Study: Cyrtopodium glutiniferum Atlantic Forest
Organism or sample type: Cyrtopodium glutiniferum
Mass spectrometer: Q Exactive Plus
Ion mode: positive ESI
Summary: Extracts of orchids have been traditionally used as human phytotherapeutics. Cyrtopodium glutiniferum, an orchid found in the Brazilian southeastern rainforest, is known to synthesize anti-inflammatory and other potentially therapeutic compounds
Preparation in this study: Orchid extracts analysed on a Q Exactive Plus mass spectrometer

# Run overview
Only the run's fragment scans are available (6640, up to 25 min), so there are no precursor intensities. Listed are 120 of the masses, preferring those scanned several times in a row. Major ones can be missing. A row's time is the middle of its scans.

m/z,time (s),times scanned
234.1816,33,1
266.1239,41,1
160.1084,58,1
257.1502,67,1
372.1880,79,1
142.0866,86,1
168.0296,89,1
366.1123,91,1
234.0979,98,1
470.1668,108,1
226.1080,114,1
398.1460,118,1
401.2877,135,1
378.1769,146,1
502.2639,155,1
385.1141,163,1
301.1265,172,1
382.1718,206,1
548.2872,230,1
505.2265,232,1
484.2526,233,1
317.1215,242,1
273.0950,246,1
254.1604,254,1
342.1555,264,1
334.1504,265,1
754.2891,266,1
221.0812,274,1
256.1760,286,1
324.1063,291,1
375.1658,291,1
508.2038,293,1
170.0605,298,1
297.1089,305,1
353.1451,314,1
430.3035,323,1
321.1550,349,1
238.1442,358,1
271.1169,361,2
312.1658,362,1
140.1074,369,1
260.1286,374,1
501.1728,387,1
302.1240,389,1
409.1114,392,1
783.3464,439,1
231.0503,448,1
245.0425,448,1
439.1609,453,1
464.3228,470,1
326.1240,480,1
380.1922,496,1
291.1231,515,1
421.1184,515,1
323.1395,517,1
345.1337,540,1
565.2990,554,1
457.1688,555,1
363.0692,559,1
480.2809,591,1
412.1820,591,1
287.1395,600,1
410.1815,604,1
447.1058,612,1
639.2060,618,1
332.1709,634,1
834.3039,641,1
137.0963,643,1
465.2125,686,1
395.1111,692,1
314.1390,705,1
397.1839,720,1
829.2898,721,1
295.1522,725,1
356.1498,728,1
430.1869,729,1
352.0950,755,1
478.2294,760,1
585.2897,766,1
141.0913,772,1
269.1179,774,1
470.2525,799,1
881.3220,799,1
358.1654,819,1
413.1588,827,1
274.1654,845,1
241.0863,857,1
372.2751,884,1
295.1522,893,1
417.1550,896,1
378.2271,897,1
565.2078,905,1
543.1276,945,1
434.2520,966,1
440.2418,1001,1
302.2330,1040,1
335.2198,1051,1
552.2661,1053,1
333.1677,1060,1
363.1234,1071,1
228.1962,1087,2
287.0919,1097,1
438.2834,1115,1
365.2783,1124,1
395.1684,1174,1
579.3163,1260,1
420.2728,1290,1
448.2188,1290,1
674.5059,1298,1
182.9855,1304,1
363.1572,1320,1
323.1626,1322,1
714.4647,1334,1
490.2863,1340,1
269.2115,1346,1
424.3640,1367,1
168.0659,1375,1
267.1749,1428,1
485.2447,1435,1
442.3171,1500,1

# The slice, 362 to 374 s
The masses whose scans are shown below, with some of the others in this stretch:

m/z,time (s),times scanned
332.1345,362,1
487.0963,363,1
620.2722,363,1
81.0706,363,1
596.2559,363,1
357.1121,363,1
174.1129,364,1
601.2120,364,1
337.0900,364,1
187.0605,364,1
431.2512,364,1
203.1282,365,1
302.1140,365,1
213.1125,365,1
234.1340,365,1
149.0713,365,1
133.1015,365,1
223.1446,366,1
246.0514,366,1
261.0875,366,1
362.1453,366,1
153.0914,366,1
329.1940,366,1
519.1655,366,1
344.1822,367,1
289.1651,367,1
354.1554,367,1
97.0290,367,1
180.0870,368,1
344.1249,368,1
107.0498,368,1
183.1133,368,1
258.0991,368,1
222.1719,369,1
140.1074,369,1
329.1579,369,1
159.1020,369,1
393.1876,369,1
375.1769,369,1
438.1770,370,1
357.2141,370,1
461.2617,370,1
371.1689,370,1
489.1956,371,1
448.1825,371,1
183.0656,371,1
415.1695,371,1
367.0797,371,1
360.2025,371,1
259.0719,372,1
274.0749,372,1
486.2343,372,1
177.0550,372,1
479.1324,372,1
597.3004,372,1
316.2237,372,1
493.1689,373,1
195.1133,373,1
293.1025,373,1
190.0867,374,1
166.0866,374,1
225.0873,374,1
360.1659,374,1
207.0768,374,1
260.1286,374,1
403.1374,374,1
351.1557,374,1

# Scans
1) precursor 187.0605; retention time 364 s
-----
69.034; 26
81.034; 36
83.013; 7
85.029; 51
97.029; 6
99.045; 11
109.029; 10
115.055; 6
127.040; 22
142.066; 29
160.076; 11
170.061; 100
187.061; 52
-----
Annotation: Composition C8H11O5+; not identified further.
Possible structures (probability): CC(=O)OC1C2OCC(O2)C(O)C1O as [M+H-H2O]+ (15%); CC(=O)OC1C(O)C2COC(O2)C1O as [M+H-H2O]+ (12%); CC(=O)OC1C2OCC(O2)C2OC21 as [M+H]+ (3%); not listed (70%)
Annotated peaks: 69.034 C4H5O+; 81.034 C5H5O+; 83.013 C4H3O2+; 85.029 C4H5O2+; 97.029 C5H5O2+ loss of C3H6O3; 99.045 C5H7O2+ loss of C3H4O3; 109.029 C6H5O2+ loss of C2H6O3; 127.040 C6H7O3+ loss of C2H4O2; 187.061 C8H11O5+ (precursor)

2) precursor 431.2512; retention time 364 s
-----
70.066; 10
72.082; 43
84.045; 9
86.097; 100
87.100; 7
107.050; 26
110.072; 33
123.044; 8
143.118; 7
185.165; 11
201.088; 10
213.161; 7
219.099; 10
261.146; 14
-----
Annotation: [M+H]+ of C19H34N4O7; a weak lead is CCC(C)C(N)C(=O)NC(C)C(=O)NC(C(=O)NC(CCC(=O)O)C(=O)O)C(C)C or something close to it.
Annotated peaks: 70.066 C4H8N+; 72.082 C4H10N+; 84.045 C4H6NO+; 86.097 C5H12N+; 107.050 C7H7O+; 110.072 C5H8N3+; 123.044 C7H7O2+; 143.118 C7H15N2O+; 185.165 C10H21N2O+; 201.088 C8H13N2O4+; 213.161 C11H21N2O2+; 219.099 C8H15N2O5+; 261.146 C11H21N2O5+

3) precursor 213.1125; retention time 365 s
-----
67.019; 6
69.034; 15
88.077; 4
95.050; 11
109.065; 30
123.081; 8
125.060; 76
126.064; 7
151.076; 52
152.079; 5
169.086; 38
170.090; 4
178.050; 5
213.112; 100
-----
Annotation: Ion C11H17O4+, likely [M+H]+ of C11H16O4; structure open.
Annotated peaks: 67.019 C4H3O+; 69.034 C4H5O+; 95.050 C6H7O+; 109.065 C7H9O+; 123.081 C8H11O+ loss of C3H6O3; 125.060 C7H9O2+ loss of C4H8O2; 151.076 C9H11O2+ loss of C2H6O2; 169.086 C9H13O3+ loss of C2H4O; 213.112 C11H17O4+ (precursor)

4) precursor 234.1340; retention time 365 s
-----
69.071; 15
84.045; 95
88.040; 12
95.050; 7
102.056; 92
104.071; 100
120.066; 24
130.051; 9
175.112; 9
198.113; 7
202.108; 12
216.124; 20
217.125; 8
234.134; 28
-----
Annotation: Ion C10H20NO5+, likely [M+H]+ of C10H19NO5; structure open. Class: Carboxylic acids and derivatives.
Annotated peaks: 69.071 C5H9+; 84.045 C4H6NO+; 88.040 C3H6NO2+; 95.050 C6H7O+; 102.056 C4H8NO2+; 104.071 C4H10NO2+; 120.066 C4H10NO3+; 130.051 C5H8NO3+; 198.113 C10H16NO3+ loss of 2 H2O; 202.108 C9H16NO4+ loss of CH4O; 216.124 C10H18NO4+ loss of H2O; 234.134 C10H20NO5+ (precursor)

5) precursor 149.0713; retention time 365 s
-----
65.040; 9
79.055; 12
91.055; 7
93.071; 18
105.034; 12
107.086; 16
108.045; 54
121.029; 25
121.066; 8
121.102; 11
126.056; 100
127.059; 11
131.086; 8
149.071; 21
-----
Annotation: Best ion formula, uncertain: C8H9N2O+.

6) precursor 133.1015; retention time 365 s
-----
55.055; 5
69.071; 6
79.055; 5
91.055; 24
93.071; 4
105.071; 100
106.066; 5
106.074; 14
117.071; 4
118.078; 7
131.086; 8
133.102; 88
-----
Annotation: Composition C10H13+; not identified further. Class: Benzene and substituted derivatives.
Annotated peaks: 55.055 C4H7+ loss of C6H6; 69.071 C5H9+ loss of C5H4; 79.055 C6H7+ loss of C4H6; 91.055 C7H7+ loss of C3H6; 93.071 C7H9+ loss of C3H4; 105.071 C8H9+ loss of C2H4; 117.071 C9H9+ loss of CH4; 133.102 C10H13+ (precursor)

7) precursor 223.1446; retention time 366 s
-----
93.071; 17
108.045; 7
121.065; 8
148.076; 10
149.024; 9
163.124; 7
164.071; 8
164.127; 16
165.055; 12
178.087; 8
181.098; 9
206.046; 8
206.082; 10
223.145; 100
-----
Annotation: Best ion formula, uncertain: C12H19N2O2+.
Annotated peaks: 93.071 C7H9+; 108.045 C6H6NO+; 121.065 C8H9O+; 148.076 C9H10NO+ loss of C3H9NO; 163.124 C10H15N2+ loss of C2H4O2; 164.071 C9H10NO2+ loss of C3H9N; 178.087 C10H12NO2+ loss of C2H7N; 181.098 C9H13N2O2+ loss of C3H6; 223.145 C12H19N2O2+ (precursor)

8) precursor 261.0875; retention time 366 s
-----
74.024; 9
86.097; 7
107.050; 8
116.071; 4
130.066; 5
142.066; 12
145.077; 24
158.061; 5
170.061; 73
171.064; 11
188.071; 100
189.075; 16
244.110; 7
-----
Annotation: [M+H]+ of C13H12N2O4; best candidate, uncertain: O=C(O)C1Cc2c([nH]c3ccccc23)C(C(=O)O)N1.
Possible structures for C13H12N2O4 [M+H]+ (probability): O=C(O)C1Cc2c([nH]c3ccccc23)C(C(=O)O)N1 (51%); not listed (49%)
Annotated peaks: 74.024 C2H4NO2+; 107.050 C7H7O+; 130.066 C9H8N+; 142.066 C10H8N+; 145.077 C9H9N2+; 158.061 C10H8NO+; 170.061 C11H8NO+ loss of C2H5NO3; 188.071 C11H10NO2+ loss of C2H3NO2

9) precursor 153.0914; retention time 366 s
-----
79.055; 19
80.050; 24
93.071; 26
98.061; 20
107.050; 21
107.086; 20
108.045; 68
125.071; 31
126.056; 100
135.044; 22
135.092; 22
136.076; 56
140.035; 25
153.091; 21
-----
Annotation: Ion C9H13O2+, likely [M+H]+ of C9H12O2; structure open. Some main peaks are unassigned, so the spectrum may be mixed.

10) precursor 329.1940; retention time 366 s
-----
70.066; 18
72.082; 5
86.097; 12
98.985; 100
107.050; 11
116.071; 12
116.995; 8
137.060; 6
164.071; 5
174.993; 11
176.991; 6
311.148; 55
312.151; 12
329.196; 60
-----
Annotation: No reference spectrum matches. No confident formula. Small ions: 116.071 C5H10NO2+, 107.050 C7H7O+, 86.097 C5H12N+.

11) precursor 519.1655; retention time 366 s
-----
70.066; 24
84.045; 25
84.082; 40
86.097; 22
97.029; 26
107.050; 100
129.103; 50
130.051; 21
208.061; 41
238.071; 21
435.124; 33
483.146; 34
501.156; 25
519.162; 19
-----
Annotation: Best ion formula, uncertain: C21H31N2O11S+.
Annotated peaks: 70.066 C4H8N+; 84.045 C4H6NO+; 84.082 C5H10N+; 86.097 C5H12N+; 97.029 C5H5O2+; 107.050 C7H7O+; 129.103 C6H13N2O+; 130.051 C5H8NO3+; 208.061 C10H10NO4+; 435.124 C20H23N2O7S+; 483.146 C21H27N2O9S+ loss of 2 H2O; 501.156 C21H29N2O10S+ loss of H2O; 519.162 C21H31N2O11S+ (precursor)

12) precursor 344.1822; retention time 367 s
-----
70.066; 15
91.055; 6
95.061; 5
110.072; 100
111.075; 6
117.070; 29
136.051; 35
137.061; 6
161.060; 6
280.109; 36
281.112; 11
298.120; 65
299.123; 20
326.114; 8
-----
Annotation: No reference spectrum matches. No confident formula. Small ions: 136.051 C6H6N3O+, 117.070 C9H9+, 110.072 C5H8N3+, 95.061 C5H7N2+, 91.055 C7H7+. Commonly read as 110.072 (histidine immonium), though other structures fit.

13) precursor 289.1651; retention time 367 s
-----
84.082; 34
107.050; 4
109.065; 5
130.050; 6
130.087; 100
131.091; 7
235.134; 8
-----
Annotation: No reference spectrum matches. No confident formula. Small ions: 130.087 C6H12NO2+, 109.065 C7H9O+, 84.082 C5H10N+. Commonly read as 84.082 (lysine or pipecolate immonium), though other structures fit.

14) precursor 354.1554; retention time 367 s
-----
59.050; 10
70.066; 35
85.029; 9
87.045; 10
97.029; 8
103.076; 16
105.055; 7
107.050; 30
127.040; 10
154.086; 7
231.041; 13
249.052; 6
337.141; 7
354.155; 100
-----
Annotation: Best ion formula, uncertain: C17H24NO7+.
Annotated peaks: 59.050 C3H7O+; 70.066 C4H8N+; 85.029 C4H5O2+; 87.045 C4H7O2+; 97.029 C5H5O2+; 103.076 C5H11O2+; 105.055 C4H9O3+; 107.050 C7H7O+; 127.040 C6H7O3+; 154.086 C8H12NO2+; 354.155 C17H24NO7+ (precursor)

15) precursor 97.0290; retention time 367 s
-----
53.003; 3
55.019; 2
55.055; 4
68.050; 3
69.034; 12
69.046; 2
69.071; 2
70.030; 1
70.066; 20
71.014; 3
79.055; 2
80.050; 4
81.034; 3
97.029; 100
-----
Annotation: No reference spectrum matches. No confident formula. Neutral losses: CO to 69.034, C2H2O to 55.019. Small ions: 81.034 C5H5O+, 71.014 C3H3O2+.

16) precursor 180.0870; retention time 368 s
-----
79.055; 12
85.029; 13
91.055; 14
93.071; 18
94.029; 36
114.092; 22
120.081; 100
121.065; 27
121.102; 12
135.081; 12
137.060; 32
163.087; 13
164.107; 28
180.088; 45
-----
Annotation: Best ion formula, uncertain: C6H14NO5+. This ion alone may not settle the call. Some main peaks are unassigned, so the spectrum may be mixed.

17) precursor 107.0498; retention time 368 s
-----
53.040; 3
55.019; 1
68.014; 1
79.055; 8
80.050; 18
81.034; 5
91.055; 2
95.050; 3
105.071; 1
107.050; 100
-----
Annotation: Composition C7H7O+; not identified further.

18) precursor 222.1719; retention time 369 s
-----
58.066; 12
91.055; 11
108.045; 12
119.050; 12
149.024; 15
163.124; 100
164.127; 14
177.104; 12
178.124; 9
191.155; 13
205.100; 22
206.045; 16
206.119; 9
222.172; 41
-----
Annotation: Best ion formula, uncertain: C11H20N5+. The call may need more than this one scan.
Annotated peaks: 58.066 C3H8N+; 91.055 C7H7+; 163.124 C10H15N2+ loss of CH5N3; 222.172 C11H20N5+ (precursor)

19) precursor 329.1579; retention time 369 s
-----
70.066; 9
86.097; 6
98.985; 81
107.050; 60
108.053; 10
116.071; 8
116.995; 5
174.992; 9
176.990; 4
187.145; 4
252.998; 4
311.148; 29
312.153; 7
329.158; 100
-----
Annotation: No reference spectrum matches. No confident formula. Neutral losses: H2O to 311.148. Small ions: 116.071 C5H10NO2+, 107.050 C7H7O+, 86.097 C5H12N+, 70.066 C4H8N+.

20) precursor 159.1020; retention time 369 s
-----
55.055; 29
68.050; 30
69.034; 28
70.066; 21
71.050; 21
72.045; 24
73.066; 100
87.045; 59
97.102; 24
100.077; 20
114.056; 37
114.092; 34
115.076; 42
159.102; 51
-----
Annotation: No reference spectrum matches. No confident formula. Small ions: 115.076 C6H11O2+, 114.092 C6H12NO+, 114.056 C5H8NO2+, 100.077 C5H10NO+, 97.102 C7H13+, 87.045 C4H7O2+, 73.066 C4H9O+.

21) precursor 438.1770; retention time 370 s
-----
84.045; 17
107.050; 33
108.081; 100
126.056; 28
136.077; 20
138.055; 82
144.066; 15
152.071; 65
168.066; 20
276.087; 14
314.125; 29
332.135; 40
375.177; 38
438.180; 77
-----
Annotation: Best ion formula, uncertain: C21H28NO9+. A better scan would help confirm this.
Annotated peaks: 84.045 C4H6NO+; 107.050 C7H7O+; 108.081 C7H10N+; 126.056 C6H8NO2+; 136.077 C8H10NO+; 138.055 C7H8NO2+; 144.066 C6H10NO3+; 152.071 C8H10NO2+; 168.066 C8H10NO3+; 276.087 C14H14NO5+; 314.125 C14H20NO7+; 332.135 C14H22NO8+; 438.180 C21H28NO9+ (precursor)

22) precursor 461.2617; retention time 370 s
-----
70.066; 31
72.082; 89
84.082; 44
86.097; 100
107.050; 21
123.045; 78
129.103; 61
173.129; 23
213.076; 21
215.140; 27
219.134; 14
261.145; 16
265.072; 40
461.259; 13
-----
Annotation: Best ion formula, uncertain: C20H37N4O8+.
Annotated peaks: 70.066 C4H8N+; 72.082 C4H10N+; 84.082 C5H10N+; 86.097 C5H12N+; 107.050 C7H7O+; 123.045 C7H7O2+; 129.103 C6H13N2O+; 173.129 C8H17N2O2+; 213.076 C10H13O5+; 215.140 C10H19N2O3+; 219.134 C9H19N2O4+; 261.145 C11H21N2O5+; 461.259 C20H37N4O8+ (precursor)

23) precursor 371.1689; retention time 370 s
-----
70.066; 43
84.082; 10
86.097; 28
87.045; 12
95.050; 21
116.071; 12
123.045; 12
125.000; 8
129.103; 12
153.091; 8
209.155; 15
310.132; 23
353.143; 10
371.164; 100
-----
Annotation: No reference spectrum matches. No confident formula. Small ions: 129.103 C6H13N2O+, 123.045 C7H7O2+, 116.071 C5H10NO2+, 95.050 C6H7O+, 87.045 C4H7O2+, 86.097 C5H12N+.

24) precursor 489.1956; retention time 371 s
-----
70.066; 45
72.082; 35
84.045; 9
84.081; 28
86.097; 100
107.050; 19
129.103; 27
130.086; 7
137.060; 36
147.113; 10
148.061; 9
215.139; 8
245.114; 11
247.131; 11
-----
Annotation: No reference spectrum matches. No confident formula. Small ions: 148.061 C5H10NO4+, 137.060 C8H9O2+, 129.103 C6H13N2O+, 107.050 C7H7O+, 86.097 C5H12N+, 84.081 C5H10N+, 84.045 C4H6NO+. Commonly read as 86.097 (leucine or isoleucine immonium), 84.081 (lysine or pipecolate immonium), though other structures fit.

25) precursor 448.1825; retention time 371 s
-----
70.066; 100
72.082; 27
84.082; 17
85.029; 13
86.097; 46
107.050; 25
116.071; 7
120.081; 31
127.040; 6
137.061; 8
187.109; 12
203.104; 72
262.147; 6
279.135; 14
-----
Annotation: Best ion formula, uncertain: C19H30NO11+. This ion alone may not settle the call.
Annotated peaks: 70.066 C4H8N+; 72.082 C4H10N+; 84.082 C5H10N+; 85.029 C4H5O2+; 86.097 C5H12N+; 107.050 C7H7O+; 116.071 C5H10NO2+; 120.081 C8H10N+; 127.040 C6H7O3+; 137.061 C8H9O2+

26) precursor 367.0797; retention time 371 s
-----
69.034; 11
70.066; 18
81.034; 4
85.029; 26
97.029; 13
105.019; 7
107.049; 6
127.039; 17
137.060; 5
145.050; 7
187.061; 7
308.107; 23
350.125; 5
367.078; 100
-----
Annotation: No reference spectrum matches. No confident formula. Small ions: 145.050 C6H9O4+, 127.039 C6H7O3+, 107.049 C7H7O+, 105.019 C3H5O4+, 97.029 C5H5O2+, 85.029 C4H5O2+, 81.034 C5H5O+, 70.066 C4H8N+, 69.034 C4H5O+. Commonly read as 70.066 (proline immonium), though other structures fit.

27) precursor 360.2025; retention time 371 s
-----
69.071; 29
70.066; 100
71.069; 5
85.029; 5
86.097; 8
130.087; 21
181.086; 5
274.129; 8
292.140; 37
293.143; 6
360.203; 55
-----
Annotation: Ion C17H30NO7+, likely [M+H]+ of C17H29NO7; structure open.
Annotated peaks: 69.071 C5H9+; 70.066 C4H8N+; 85.029 C4H5O2+; 86.097 C5H12N+; 130.087 C6H12NO2+; 181.086 C10H13O3+; 274.129 C12H20NO6+ loss of C5H10O; 292.140 C12H22NO7+ loss of C5H8; 360.203 C17H30NO7+ (precursor)

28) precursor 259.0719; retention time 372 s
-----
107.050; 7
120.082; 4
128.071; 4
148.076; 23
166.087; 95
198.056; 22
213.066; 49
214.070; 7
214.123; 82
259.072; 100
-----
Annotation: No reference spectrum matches. No confident formula. Neutral losses: CH2O2 to 213.066. Small ions: 148.076 C9H10NO+, 107.050 C7H7O+.

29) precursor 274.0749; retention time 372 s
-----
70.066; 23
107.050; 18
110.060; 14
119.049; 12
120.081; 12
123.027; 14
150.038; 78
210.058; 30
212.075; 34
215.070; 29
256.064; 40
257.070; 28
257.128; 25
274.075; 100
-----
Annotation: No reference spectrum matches. No confident formula. Neutral losses: H2O to 256.064, CH2O2 + H2O to 210.058. Small ions: 120.081 C8H10N+, 119.049 C8H7O+, 110.060 C6H8NO+, 107.050 C7H7O+. Commonly read as 120.081 (phenylalanine immonium), though other structures fit.

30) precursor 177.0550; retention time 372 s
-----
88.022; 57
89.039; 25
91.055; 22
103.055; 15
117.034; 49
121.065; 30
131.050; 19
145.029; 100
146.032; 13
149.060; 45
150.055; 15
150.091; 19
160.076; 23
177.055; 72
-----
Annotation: Ion C10H9O3+, likely [M+H]+ of C10H8O3; structure open.
Annotated peaks: 89.039 C7H5+ loss of C3H4O3; 91.055 C7H7+ loss of C3H2O3; 103.055 C8H7+ loss of C2H2O3; 117.034 C8H5O+ loss of C2H4O2; 121.065 C8H9O+ loss of C2O2; 131.050 C9H7O+ loss of CH2O2; 145.029 C9H5O2+ loss of CH4O; 149.060 C9H9O2+ loss of CO; 177.055 C10H9O3+ (precursor)

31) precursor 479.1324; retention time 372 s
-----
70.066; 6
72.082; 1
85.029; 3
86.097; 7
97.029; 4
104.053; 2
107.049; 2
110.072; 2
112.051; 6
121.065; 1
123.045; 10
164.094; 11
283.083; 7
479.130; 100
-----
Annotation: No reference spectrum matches. No confident formula. Small ions: 164.094 C7H10N5+, 123.045 C7H7O2+, 112.051 C4H6N3O+, 110.072 C5H8N3+, 107.049 C7H7O+, 97.029 C5H5O2+, 85.029 C4H5O2+, 72.082 C4H10N+. Commonly read as 110.072 (histidine immonium), though other structures fit.

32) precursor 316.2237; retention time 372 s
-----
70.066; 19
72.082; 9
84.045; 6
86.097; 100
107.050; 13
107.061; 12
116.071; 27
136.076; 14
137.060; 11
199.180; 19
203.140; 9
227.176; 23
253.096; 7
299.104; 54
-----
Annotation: Ion C15H30N3O4+, likely [M+H]+ of C15H29N3O4; structure open. A better scan would help confirm this.
Possible structures for C15H29N3O4 [M+H]+ (probability): Leu-Ala-Leu, CC(C)CC(N)C(=O)NC(C)C(=O)NC(CC(C)C)C(=O)O (12%); Leu-Leu-Ala, CC(C)CC(N)C(=O)NC(CC(C)C)C(=O)NC(C)C(=O)O (11%); Ile-Ile-Ala, CCC(C)C(N)C(=O)NC(C(=O)NC(C)C(=O)O)C(C)CC (6%); Leu-Ile-Ala, CCC(C)C(NC(=O)C(N)CC(C)C)C(=O)NC(C)C(=O)O (5%); Ile-Leu-Ala, CCC(C)C(N)C(=O)NC(CC(C)C)C(=O)NC(C)C(=O)O (5%); not listed (61%)
Annotated peaks: 70.066 C4H8N+; 72.082 C4H10N+; 84.045 C4H6NO+; 86.097 C5H12N+; 107.050 C7H7O+; 107.061 C6H7N2+; 116.071 C5H10NO2+; 136.076 C8H10NO+; 137.060 C8H9O2+; 203.140 C9H19N2O3+; 227.176 C12H23N2O2+ loss of C3H7NO2

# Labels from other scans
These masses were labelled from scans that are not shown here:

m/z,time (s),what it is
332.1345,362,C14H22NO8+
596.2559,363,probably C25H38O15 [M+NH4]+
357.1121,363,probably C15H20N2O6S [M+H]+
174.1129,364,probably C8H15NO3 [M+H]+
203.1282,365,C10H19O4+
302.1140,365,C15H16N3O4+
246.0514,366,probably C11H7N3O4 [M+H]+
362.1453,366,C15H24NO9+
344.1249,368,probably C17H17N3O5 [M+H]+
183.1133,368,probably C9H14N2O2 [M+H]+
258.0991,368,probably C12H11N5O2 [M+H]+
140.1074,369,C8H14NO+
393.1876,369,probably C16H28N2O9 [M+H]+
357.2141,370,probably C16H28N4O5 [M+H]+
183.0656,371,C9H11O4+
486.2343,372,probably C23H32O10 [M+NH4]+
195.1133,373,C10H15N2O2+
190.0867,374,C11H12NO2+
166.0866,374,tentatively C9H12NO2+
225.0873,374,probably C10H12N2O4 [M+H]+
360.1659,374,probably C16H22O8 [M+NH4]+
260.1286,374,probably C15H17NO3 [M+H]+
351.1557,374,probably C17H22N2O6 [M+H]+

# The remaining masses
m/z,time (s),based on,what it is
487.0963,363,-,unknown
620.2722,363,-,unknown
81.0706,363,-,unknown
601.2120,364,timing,probably [M+Na]+ of the molecule that gives 596.2559 (C25H38O15)
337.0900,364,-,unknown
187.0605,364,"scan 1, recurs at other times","C8H11O5+ (perhaps background, or a peak's tail)"
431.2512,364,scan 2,"tentatively CCC(C)C(N)C(=O)NC(C)C(=O)NC(C(=O)NC(CCC(=O)O)C(=O)O)C(C)C or an isomer, C19H34N4O7 [M+H]+"
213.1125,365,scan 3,probably C11H16O4 [M+H]+
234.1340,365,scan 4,probably C10H19NO5 [M+H]+
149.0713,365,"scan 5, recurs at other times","tentatively C8H9N2O+ (perhaps background, or a peak's tail)"
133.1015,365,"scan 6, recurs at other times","C10H13+ (perhaps background, or a peak's tail)"
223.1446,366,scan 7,tentatively C12H19N2O2+
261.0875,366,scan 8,"tentatively O=C(O)C1Cc2c([nH]c3ccccc23)C(C(=O)O)N1, C13H12N2O4 [M+H]+"
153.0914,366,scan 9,probably C9H12O2 [M+H]+ (the spectrum may be mixed)
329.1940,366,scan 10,unknown
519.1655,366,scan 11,tentatively C21H31N2O11S+
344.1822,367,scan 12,unknown
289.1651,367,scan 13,unknown
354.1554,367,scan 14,tentatively C17H24NO7+
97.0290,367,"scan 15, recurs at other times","unknown (perhaps background, or a peak's tail)"
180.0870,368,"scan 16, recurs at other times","tentatively C6H14NO5+ (the spectrum may be mixed) (perhaps background, or a peak's tail)"
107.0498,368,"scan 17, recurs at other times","probably C7H7O+ (perhaps background, or a peak's tail)"
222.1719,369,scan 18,tentatively C11H20N5+
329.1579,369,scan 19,unknown
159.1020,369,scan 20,unknown
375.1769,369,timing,probably [M+H-H2O]+ of the molecule that gives 393.1876 (C16H28N2O9)
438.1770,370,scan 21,tentatively C21H28NO9+
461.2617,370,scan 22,tentatively C20H37N4O8+
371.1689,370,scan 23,unknown
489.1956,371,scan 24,unknown
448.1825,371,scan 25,tentatively C19H30NO11+
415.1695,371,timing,probably [M+Na]+ of the molecule that gives 393.1876 (C16H28N2O9)
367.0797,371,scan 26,unknown
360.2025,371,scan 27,probably C17H29NO7 [M+H]+
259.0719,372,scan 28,unknown
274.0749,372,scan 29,unknown
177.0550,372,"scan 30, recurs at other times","probably C10H8O3 [M+H]+ (perhaps background, or a peak's tail)"
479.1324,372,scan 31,unknown
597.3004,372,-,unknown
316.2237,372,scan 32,probably C15H29N3O4 [M+H]+
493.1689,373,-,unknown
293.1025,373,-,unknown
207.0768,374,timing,probably [M+H-H2O]+ of the molecule that gives 225.0873 (C10H12N2O4)
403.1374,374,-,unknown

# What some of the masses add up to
- At 363 s, 2 masses probably come from one molecule, C25H38O15: 596.2559 [M+NH4]+ and 601.2120 [M+Na]+.
- At 369 s, 3 masses probably come from one molecule, C16H28N2O9: 393.1876 [M+H]+, 415.1695 [M+Na]+ and 375.1769 [M+H-H2O]+.
- At 374 s, 2 masses probably come from one molecule, C10H12N2O4: 225.0873 [M+H]+ and 207.0768 [M+H-H2O]+.